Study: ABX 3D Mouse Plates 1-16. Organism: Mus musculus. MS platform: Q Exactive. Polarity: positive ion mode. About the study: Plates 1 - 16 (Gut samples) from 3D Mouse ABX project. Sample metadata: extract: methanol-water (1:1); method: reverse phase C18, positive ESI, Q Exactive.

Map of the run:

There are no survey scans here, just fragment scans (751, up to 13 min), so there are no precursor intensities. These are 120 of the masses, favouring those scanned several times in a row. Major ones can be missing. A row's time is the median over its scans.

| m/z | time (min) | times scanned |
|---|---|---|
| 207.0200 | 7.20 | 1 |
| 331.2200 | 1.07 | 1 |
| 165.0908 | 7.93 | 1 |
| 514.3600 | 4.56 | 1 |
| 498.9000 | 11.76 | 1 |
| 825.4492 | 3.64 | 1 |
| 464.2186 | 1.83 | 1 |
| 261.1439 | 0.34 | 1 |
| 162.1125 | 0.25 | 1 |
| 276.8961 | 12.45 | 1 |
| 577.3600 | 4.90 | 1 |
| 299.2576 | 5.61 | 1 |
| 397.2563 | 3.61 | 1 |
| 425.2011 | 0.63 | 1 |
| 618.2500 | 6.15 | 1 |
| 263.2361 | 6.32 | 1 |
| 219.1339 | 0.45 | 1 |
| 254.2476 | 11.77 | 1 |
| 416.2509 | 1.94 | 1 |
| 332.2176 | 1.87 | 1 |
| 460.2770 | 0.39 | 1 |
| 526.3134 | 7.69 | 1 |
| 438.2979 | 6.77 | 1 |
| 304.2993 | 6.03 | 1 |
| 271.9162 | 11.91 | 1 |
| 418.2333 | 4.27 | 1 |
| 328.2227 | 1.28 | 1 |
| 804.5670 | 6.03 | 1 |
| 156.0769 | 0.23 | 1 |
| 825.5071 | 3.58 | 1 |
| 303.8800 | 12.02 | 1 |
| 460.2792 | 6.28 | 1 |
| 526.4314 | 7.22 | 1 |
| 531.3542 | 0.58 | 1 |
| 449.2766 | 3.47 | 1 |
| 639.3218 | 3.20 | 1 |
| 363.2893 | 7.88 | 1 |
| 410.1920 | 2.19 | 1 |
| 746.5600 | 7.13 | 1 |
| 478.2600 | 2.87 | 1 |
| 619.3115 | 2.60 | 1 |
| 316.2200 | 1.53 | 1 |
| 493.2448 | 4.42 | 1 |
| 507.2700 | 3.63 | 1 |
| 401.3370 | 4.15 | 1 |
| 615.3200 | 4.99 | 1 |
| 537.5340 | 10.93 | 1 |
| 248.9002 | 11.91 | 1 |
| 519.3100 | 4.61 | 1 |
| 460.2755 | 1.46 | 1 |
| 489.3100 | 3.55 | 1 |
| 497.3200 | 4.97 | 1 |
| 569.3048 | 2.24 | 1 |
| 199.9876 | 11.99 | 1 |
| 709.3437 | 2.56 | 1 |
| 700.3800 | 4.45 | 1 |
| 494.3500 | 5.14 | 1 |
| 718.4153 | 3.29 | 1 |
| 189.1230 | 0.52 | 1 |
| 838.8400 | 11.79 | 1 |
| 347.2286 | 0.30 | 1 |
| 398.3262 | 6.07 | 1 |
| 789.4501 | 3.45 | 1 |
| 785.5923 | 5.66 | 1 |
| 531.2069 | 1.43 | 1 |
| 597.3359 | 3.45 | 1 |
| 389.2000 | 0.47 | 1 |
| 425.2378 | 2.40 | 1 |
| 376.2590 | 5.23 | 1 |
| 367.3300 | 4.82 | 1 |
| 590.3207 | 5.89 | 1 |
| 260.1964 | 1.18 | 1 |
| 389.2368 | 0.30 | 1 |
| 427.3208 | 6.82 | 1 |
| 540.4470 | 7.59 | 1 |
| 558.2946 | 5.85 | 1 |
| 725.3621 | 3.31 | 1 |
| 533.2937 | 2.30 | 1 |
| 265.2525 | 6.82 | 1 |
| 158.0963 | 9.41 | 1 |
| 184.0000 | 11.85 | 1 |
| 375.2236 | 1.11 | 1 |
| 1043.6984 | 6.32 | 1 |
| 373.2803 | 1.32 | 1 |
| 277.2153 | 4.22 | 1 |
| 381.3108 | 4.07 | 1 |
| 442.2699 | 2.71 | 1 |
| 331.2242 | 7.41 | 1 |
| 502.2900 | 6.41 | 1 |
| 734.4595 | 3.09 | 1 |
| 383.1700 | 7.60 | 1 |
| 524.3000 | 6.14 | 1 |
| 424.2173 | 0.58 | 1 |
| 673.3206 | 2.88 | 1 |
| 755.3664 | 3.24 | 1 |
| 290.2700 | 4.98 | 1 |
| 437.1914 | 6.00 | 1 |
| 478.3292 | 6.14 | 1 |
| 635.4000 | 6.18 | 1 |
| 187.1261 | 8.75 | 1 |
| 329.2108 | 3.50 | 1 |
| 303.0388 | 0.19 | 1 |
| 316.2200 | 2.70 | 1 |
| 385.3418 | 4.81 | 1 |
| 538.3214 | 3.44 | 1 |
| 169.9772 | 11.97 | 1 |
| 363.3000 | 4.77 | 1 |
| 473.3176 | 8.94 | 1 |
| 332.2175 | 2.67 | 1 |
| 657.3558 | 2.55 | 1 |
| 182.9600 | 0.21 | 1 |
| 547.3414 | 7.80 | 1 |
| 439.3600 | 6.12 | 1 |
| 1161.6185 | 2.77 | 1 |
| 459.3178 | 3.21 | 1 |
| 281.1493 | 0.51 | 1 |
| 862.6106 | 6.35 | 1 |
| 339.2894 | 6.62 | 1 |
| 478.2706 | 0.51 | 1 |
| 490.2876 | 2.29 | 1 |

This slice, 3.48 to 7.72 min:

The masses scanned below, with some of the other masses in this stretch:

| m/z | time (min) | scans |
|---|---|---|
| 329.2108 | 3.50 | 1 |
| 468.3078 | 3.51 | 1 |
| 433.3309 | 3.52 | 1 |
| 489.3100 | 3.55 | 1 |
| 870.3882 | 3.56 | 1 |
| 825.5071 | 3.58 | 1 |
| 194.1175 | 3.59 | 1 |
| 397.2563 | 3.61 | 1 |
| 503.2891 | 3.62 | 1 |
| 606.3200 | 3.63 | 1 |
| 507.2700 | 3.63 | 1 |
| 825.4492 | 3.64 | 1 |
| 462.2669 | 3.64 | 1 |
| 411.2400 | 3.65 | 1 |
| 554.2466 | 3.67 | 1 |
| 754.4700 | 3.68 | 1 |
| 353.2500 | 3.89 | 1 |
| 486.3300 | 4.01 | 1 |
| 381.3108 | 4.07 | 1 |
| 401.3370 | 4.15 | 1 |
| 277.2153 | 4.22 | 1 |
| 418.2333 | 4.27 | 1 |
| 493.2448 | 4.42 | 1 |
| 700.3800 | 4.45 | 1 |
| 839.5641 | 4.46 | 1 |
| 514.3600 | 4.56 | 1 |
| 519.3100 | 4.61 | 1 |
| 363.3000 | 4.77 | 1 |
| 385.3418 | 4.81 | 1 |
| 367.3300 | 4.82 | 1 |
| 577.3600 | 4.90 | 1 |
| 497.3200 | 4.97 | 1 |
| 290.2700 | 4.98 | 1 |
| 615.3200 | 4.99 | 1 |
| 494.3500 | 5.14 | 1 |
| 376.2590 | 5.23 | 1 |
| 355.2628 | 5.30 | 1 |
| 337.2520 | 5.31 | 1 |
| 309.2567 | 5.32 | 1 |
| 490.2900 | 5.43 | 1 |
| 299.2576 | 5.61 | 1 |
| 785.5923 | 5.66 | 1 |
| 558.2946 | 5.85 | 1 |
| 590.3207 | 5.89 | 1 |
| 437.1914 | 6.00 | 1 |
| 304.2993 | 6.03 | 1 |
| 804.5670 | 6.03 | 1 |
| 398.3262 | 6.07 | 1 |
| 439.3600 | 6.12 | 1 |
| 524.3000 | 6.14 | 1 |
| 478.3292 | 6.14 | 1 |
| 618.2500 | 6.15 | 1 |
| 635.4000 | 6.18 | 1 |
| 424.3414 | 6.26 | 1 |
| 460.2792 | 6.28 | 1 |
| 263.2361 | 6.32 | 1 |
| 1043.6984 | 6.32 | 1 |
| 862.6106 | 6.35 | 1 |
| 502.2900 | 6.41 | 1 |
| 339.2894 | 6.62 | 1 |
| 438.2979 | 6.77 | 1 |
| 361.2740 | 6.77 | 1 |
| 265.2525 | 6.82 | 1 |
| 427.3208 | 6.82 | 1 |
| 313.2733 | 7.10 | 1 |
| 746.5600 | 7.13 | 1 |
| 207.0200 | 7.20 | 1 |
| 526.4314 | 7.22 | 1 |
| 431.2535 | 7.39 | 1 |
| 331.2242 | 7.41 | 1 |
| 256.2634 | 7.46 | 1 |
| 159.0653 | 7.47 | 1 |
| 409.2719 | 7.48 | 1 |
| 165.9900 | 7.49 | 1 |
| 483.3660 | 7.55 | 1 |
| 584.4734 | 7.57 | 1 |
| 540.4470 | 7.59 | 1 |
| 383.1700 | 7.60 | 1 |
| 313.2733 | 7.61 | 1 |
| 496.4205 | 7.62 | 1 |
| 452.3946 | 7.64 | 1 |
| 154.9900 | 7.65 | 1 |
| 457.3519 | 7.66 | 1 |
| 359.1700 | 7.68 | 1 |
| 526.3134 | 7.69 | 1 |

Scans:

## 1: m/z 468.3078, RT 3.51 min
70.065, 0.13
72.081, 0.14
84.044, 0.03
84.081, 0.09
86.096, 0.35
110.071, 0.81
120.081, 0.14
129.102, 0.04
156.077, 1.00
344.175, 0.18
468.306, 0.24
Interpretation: Tentative composition C24H42N3O6+. A better scan would help confirm this. Confidence 0.72.

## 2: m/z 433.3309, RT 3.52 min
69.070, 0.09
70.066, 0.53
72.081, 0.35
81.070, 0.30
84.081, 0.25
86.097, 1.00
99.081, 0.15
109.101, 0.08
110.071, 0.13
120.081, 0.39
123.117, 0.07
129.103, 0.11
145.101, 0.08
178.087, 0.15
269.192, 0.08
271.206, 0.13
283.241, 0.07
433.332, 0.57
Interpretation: Small ions: 120.081 C8H10N+, 86.097 C5H12N+, 81.070 C6H9+, 72.081 C4H10N+, 70.066 C4H8N+. Commonly read as 120.081 (phenylalanine immonium), 86.097 (leucine or isoleucine immonium), 70.066 (proline immonium), though other structures fit.

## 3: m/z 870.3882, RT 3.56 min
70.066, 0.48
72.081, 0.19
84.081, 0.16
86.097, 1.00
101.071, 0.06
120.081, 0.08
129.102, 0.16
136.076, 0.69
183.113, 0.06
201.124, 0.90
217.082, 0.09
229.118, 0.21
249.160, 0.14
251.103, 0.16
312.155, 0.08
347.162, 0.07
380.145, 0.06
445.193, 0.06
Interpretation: Tentative composition C38H60N7O14S+. Confidence 0.65.

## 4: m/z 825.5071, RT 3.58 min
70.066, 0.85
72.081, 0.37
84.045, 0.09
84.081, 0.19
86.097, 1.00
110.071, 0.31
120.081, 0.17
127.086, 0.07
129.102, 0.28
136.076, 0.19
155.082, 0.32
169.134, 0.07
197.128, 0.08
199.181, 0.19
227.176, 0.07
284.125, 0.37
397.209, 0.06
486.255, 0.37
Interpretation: Tentative composition C39H69N8O11+. A better scan would help confirm this. Confidence 0.75.

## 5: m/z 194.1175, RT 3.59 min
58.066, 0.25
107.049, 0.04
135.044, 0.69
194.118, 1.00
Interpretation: Tentatively (4-carboxyphenyl)methyl-trimethylazanium, C[N+](C)(C)Cc1ccc(C(=O)O)cc1 (C11H16NO2, [M]+). Confidence 0.58.
Candidates for C11H16NO2 [M]+, with the chance of each:
(4-carboxyphenyl)methyl-trimethylazanium, C[N+](C)(C)Cc1ccc(C(=O)O)cc1: 0.58
(3-carboxyphenyl)methyl-trimethylazanium, C[N+](C)(C)Cc1cccc(C(=O)O)c1: 0.06
other: 0.36

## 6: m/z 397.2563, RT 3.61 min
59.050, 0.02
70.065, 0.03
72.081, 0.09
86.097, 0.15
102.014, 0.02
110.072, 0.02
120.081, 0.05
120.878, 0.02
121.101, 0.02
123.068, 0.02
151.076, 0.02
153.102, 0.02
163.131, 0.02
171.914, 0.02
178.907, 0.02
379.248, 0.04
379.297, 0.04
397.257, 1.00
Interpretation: Small ions: 151.076 C9H11O2+, 120.081 C8H10N+, 86.097 C5H12N+, 72.081 C4H10N+, 70.065 C4H8N+. Commonly read as 120.081 (phenylalanine immonium), 86.097 (leucine or isoleucine immonium), 70.065 (proline immonium), though other structures fit.

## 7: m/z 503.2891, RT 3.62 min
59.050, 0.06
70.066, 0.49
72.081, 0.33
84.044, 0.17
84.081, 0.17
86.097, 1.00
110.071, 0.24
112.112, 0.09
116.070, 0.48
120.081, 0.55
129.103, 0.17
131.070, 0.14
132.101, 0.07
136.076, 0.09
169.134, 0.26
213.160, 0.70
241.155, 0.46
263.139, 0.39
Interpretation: Ion C26H39N4O6+, likely [M+H]+ of C26H38N4O6; structure open. Confidence 0.89.

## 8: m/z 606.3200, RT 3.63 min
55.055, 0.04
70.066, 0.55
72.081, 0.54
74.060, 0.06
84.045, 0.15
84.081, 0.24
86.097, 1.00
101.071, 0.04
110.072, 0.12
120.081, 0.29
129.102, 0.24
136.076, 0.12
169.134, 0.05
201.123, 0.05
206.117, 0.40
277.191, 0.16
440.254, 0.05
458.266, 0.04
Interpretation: Candidate ion formulas, none certain: C31H48N3O7S+, score 0.19. Small ions: 120.081 C8H10N+, 86.097 C5H12N+, 84.081 C5H10N+, 72.081 C4H10N+, 70.066 C4H8N+. Commonly read as 120.081 (phenylalanine immonium), 86.097 (leucine or isoleucine immonium), 84.081 (lysine or pipecolate immonium), though other structures fit.

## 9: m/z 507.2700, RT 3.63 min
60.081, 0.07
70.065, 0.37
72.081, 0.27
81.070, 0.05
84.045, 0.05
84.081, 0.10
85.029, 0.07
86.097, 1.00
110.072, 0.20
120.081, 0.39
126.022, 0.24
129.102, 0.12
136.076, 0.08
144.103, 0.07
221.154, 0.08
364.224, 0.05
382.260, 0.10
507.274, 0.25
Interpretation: Candidate ion formulas, none certain: C26H39N2O8+, score 0.45. Small ions: 129.102 C6H13N2O+, 120.081 C8H10N+, 86.097 C5H12N+, 72.081 C4H10N+, 70.065 C4H8N+. Commonly read as 120.081 (phenylalanine immonium), 86.097 (leucine or isoleucine immonium), 70.065 (proline immonium), though other structures fit.

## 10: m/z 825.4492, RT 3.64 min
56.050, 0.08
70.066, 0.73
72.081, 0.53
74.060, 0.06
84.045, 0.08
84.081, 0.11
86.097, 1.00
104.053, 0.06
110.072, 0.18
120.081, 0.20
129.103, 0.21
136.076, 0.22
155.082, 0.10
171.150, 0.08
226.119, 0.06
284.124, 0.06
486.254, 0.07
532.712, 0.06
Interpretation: Tentative composition C41H61N8O10+. A better scan would help confirm this. Confidence 0.75.

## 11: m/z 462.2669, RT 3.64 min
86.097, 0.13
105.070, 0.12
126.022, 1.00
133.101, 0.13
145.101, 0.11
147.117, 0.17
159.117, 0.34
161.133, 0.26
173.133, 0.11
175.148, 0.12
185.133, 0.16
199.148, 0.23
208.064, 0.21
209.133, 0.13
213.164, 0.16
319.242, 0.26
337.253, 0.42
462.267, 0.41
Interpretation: Tentative composition C26H40NO4S+. Confidence 0.64.

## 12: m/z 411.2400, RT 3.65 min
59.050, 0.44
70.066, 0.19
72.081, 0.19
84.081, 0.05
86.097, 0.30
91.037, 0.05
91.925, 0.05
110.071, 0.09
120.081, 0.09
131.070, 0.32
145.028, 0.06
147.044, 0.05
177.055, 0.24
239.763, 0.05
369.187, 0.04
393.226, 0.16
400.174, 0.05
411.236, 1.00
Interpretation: Candidate ion formulas, none certain: C21H36N2O4P+, score 0.28; C22H36ClN2O3+, score 0.08. Small ions: 131.070 C6H11O3+, 86.097 C5H12N+, 72.081 C4H10N+, 70.066 C4H8N+, 59.050 C3H7O+. Commonly read as 86.097 (leucine or isoleucine immonium), 70.066 (proline immonium), though other structures fit.

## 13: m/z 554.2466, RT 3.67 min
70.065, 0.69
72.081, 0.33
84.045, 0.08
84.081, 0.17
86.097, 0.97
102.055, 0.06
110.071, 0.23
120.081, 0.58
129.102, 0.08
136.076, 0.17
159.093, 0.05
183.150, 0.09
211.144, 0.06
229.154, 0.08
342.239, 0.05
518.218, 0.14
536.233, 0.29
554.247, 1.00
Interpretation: Small ions: 120.081 C8H10N+, 110.071 C5H8N3+, 86.097 C5H12N+, 72.081 C4H10N+, 70.065 C4H8N+. Commonly read as 120.081 (phenylalanine immonium), 110.071 (histidine immonium), 86.097 (leucine or isoleucine immonium), though other structures fit.

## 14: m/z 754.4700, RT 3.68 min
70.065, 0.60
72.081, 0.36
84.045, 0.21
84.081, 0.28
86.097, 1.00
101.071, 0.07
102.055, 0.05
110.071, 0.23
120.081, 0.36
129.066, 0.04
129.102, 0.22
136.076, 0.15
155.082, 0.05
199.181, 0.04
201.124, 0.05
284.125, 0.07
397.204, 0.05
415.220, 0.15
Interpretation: Ion C36H64N7O10+, likely [M+H]+ of C36H63N7O10; structure open. A better scan would help confirm this. Confidence 0.86.

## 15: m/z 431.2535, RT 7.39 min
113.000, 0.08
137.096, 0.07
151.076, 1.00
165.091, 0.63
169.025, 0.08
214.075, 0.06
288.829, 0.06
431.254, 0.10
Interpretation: Tentative composition C24H35N2O5+. Confidence 0.61.
Candidates for C24H34N2O5 [M+H]+, with the chance of each:
COc1ccc(CCN(C)CCCNC(=O)Cc2ccc(OC)c(OC)c2)cc1OC: 0.05
COc1ccc(CN2CCN(Cc3ccc(OC)c(OC)c3)C(CCO)C2)cc1OC (in silico): 0.05
other: 0.90

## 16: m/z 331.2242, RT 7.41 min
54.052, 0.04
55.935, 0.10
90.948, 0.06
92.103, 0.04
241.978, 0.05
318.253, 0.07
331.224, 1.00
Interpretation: Tentative composition C19H32NaO3+. Another ion of the same compound would help confirm this.

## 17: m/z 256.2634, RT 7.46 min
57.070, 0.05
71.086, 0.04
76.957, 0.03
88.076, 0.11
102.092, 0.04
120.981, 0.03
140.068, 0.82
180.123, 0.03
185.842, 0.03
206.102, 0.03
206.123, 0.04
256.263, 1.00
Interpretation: Ion C16H34NO+, likely [M+H]+ of C16H33NO; structure open.

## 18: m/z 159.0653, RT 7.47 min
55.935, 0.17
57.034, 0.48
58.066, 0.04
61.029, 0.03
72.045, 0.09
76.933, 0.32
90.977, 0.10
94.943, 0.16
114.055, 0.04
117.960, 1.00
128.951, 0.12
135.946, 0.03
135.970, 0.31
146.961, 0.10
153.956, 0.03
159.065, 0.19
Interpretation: Ion C7H11O4+, likely [M+H]+ of C7H10O4; structure open.

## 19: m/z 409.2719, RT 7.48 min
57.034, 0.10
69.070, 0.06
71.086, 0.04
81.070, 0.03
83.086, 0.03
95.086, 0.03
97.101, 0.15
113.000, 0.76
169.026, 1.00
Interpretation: Ion C20H42O6P+, likely [M+H]+ of C20H41O6P; structure open. Confidence 0.90.
Candidates for C20H41O6P [M+H]+, with the chance of each:
CCCCCCCCCCCCCCCC1OCC(COP(=O)(O)OC)O1 (in silico): 0.19
other: 0.81

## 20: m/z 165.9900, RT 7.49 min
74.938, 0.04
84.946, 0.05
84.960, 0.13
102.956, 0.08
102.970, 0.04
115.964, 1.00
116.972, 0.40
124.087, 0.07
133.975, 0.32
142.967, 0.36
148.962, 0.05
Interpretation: Reads as inorganic or metal-containing ion. Confidence 0.80.

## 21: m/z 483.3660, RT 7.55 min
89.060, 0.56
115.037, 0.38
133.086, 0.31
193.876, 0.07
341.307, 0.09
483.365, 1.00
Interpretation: Ion C26H52NaO6+, likely [M+Na]+ of C26H52O6; structure open. A better scan would help confirm this. Confidence 0.75.

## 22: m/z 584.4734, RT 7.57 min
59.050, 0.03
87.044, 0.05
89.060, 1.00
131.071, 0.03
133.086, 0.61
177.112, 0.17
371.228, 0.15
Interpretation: Assigned ions: 133.086 C6H13O3+, 89.060 C4H9O2+. Tentatively CCCCCCCCCCCCCCOCCOCCOCCOCCOCCOCCOCCOCCO or a related isomer (C30H62O9, [M+NH4]+). Confidence 0.60.

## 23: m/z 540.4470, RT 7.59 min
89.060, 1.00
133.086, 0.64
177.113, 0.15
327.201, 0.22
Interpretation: Tentatively CCCCCCCCCCCCCCOCCOCCOCCOCCOCCOCCOCCO or a related isomer (C28H58O8, [M+NH4]+). Confidence 0.60. Likely class: Organooxygen compounds.

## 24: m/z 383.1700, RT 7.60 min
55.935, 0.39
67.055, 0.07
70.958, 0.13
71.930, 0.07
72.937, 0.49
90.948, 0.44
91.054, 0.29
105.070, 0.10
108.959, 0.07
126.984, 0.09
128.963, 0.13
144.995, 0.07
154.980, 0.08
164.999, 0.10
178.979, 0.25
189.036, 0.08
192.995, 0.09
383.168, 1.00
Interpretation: Reads as iron adduct ion (FeC13H33N3O6+). Confidence 0.82.

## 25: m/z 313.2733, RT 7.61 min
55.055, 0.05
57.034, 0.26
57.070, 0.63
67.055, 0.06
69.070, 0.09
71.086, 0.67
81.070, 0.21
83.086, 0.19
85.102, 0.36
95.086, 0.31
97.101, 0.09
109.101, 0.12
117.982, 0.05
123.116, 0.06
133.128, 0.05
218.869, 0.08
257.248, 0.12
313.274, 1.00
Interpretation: Likely the lipid MG 16:0 (C19H38O4, [M+H-H2O]+). Confidence 0.84.

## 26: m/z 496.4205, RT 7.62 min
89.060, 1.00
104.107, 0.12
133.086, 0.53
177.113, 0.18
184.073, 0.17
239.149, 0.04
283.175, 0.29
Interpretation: Ion C26H58NO7+, likely [M+NH4]+ of C26H54O7; structure open. Confidence 0.90. Likely class: Organooxygen compounds.

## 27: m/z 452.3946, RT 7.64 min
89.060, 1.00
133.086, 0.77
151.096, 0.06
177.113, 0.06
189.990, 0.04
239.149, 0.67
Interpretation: Fragments: 239.149 C10H23O6+, 151.096 C6H15O4+. [M+NH4]+ of C24H50O6; probably CCCCCCCCCCCCCCOCCOCCOCCOCCOCCO or a near isomer. Confidence 0.75. Likely class: Organooxygen compounds.

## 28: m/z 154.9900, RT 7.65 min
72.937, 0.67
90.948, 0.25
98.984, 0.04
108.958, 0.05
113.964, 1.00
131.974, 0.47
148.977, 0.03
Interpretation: Reads as inorganic or metal-containing ion. Confidence 0.80.

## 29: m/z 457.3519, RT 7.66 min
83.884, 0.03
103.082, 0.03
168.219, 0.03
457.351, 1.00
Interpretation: Tentative composition C24H50NaO6+. Another ion of the same compound would help confirm this.

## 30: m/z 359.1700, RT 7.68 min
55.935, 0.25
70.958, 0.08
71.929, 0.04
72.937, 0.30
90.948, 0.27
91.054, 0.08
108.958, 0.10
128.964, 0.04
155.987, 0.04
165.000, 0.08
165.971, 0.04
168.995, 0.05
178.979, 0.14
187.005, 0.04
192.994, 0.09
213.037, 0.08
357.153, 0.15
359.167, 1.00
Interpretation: Reads as iron adduct ion (FeC17H35O2S+). Confidence 0.81.

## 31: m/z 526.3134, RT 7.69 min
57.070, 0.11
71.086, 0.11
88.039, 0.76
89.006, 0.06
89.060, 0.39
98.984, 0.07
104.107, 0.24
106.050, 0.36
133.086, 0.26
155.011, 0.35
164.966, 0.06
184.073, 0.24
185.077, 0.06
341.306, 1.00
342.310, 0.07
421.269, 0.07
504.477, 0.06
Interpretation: Tentatively the lipid LPS 18:0 (C24H48NO9P, [M+H]+). Confidence 0.90.

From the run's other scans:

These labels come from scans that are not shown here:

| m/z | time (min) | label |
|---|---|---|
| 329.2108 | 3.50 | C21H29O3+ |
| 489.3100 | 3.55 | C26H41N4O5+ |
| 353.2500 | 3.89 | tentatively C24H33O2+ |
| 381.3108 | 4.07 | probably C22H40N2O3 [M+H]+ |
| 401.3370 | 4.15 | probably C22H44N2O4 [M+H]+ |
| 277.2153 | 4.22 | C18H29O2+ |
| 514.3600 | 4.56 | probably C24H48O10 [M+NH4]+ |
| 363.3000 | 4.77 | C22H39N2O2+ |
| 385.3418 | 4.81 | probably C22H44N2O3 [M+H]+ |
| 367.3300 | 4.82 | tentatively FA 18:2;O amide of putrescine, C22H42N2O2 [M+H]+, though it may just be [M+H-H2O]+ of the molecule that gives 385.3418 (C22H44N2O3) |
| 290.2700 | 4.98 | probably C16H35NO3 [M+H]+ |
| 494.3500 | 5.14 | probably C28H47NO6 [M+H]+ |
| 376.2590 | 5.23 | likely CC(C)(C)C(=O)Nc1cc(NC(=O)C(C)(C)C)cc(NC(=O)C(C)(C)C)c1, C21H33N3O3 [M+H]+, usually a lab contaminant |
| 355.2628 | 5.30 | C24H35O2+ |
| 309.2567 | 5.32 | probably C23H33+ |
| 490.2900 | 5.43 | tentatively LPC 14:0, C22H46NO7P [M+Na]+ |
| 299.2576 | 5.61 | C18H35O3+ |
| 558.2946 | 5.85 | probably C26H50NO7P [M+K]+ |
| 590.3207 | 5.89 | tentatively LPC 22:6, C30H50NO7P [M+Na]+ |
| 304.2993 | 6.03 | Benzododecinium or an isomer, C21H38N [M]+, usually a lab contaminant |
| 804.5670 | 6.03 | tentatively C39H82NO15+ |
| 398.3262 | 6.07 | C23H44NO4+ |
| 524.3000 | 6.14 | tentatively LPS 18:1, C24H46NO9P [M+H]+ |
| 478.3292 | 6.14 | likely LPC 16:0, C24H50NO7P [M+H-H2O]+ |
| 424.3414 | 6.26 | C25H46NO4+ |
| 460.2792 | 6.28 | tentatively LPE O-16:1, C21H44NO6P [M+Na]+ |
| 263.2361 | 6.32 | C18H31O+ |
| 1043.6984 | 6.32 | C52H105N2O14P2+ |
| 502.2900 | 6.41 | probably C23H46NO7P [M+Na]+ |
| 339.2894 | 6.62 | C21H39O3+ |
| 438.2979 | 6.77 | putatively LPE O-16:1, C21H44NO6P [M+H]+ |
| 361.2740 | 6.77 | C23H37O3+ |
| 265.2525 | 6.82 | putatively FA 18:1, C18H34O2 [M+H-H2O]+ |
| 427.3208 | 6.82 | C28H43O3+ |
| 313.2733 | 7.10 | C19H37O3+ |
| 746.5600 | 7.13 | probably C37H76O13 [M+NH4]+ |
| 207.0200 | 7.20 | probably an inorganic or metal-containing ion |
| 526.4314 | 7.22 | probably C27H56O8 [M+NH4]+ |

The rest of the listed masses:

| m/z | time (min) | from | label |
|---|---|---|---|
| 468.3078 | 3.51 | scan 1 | tentatively C24H42N3O6+ |
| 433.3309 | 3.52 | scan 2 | unlabelled |
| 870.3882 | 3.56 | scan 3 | tentatively C38H60N7O14S+ |
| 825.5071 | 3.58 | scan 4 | tentatively C39H69N8O11+ |
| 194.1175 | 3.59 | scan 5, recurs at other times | tentatively (4-carboxyphenyl)methyl-trimethylazanium, C11H16NO2 [M]+, usually a lab contaminant (perhaps background, or a peak's tail) |
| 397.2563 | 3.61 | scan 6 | unlabelled |
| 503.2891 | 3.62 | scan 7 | probably C26H38N4O6 [M+H]+ |
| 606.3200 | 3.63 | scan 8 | unlabelled |
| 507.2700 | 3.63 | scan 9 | unlabelled |
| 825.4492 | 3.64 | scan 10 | tentatively C41H61N8O10+ |
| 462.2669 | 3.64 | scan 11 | tentatively C26H40NO4S+ |
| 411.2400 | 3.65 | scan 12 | unlabelled |
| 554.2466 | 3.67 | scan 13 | unlabelled |
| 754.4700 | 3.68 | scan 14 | probably C36H63N7O10 [M+H]+ |
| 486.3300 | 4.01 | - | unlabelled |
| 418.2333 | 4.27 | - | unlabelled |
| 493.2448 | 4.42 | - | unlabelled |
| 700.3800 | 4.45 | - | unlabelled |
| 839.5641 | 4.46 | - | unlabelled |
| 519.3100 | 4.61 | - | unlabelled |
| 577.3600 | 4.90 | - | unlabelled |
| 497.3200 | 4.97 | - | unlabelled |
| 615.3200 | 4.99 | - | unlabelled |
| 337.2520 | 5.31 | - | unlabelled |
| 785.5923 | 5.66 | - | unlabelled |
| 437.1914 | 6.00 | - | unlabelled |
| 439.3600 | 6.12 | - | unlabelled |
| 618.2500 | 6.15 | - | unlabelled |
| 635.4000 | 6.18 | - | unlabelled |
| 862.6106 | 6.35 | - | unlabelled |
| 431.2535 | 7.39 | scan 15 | tentatively C24H35N2O5+ |
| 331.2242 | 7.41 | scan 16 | tentatively C19H32NaO3+ |
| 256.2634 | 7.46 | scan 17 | probably C16H33NO [M+H]+ |
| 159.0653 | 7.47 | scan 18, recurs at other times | probably C7H10O4 [M+H]+ (perhaps background, or a peak's tail) |
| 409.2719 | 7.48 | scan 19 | probably C20H41O6P [M+H]+ |
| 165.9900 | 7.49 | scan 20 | probably an inorganic or metal-containing ion |
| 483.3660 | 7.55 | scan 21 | probably C26H52O6 [M+Na]+ |
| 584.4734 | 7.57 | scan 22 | tentatively CCCCCCCCCCCCCCOCCOCCOCCOCCOCCOCCOCCOCCO or an isomer, C30H62O9 [M+NH4]+, usually a lab contaminant |
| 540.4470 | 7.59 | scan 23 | tentatively CCCCCCCCCCCCCCOCCOCCOCCOCCOCCOCCOCCO or an isomer, C28H58O8 [M+NH4]+, usually a lab contaminant |
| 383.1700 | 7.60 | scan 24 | probably an iron adduct ion |
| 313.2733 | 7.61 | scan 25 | likely MG 16:0, C19H38O4 [M+H-H2O]+ |
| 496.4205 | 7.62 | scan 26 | probably C26H54O7 [M+NH4]+ |
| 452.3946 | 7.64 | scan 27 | likely CCCCCCCCCCCCCCOCCOCCOCCOCCOCCO or an isomer, C24H50O6 [M+NH4]+, usually a lab contaminant |
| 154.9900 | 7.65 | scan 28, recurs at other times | probably an inorganic or metal-containing ion (perhaps background, or a peak's tail) |
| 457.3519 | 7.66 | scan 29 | tentatively C24H50NaO6+ |
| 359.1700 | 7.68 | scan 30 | probably an iron adduct ion |
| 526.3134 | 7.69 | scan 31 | tentatively LPS 18:0, C24H48NO9P [M+H]+ |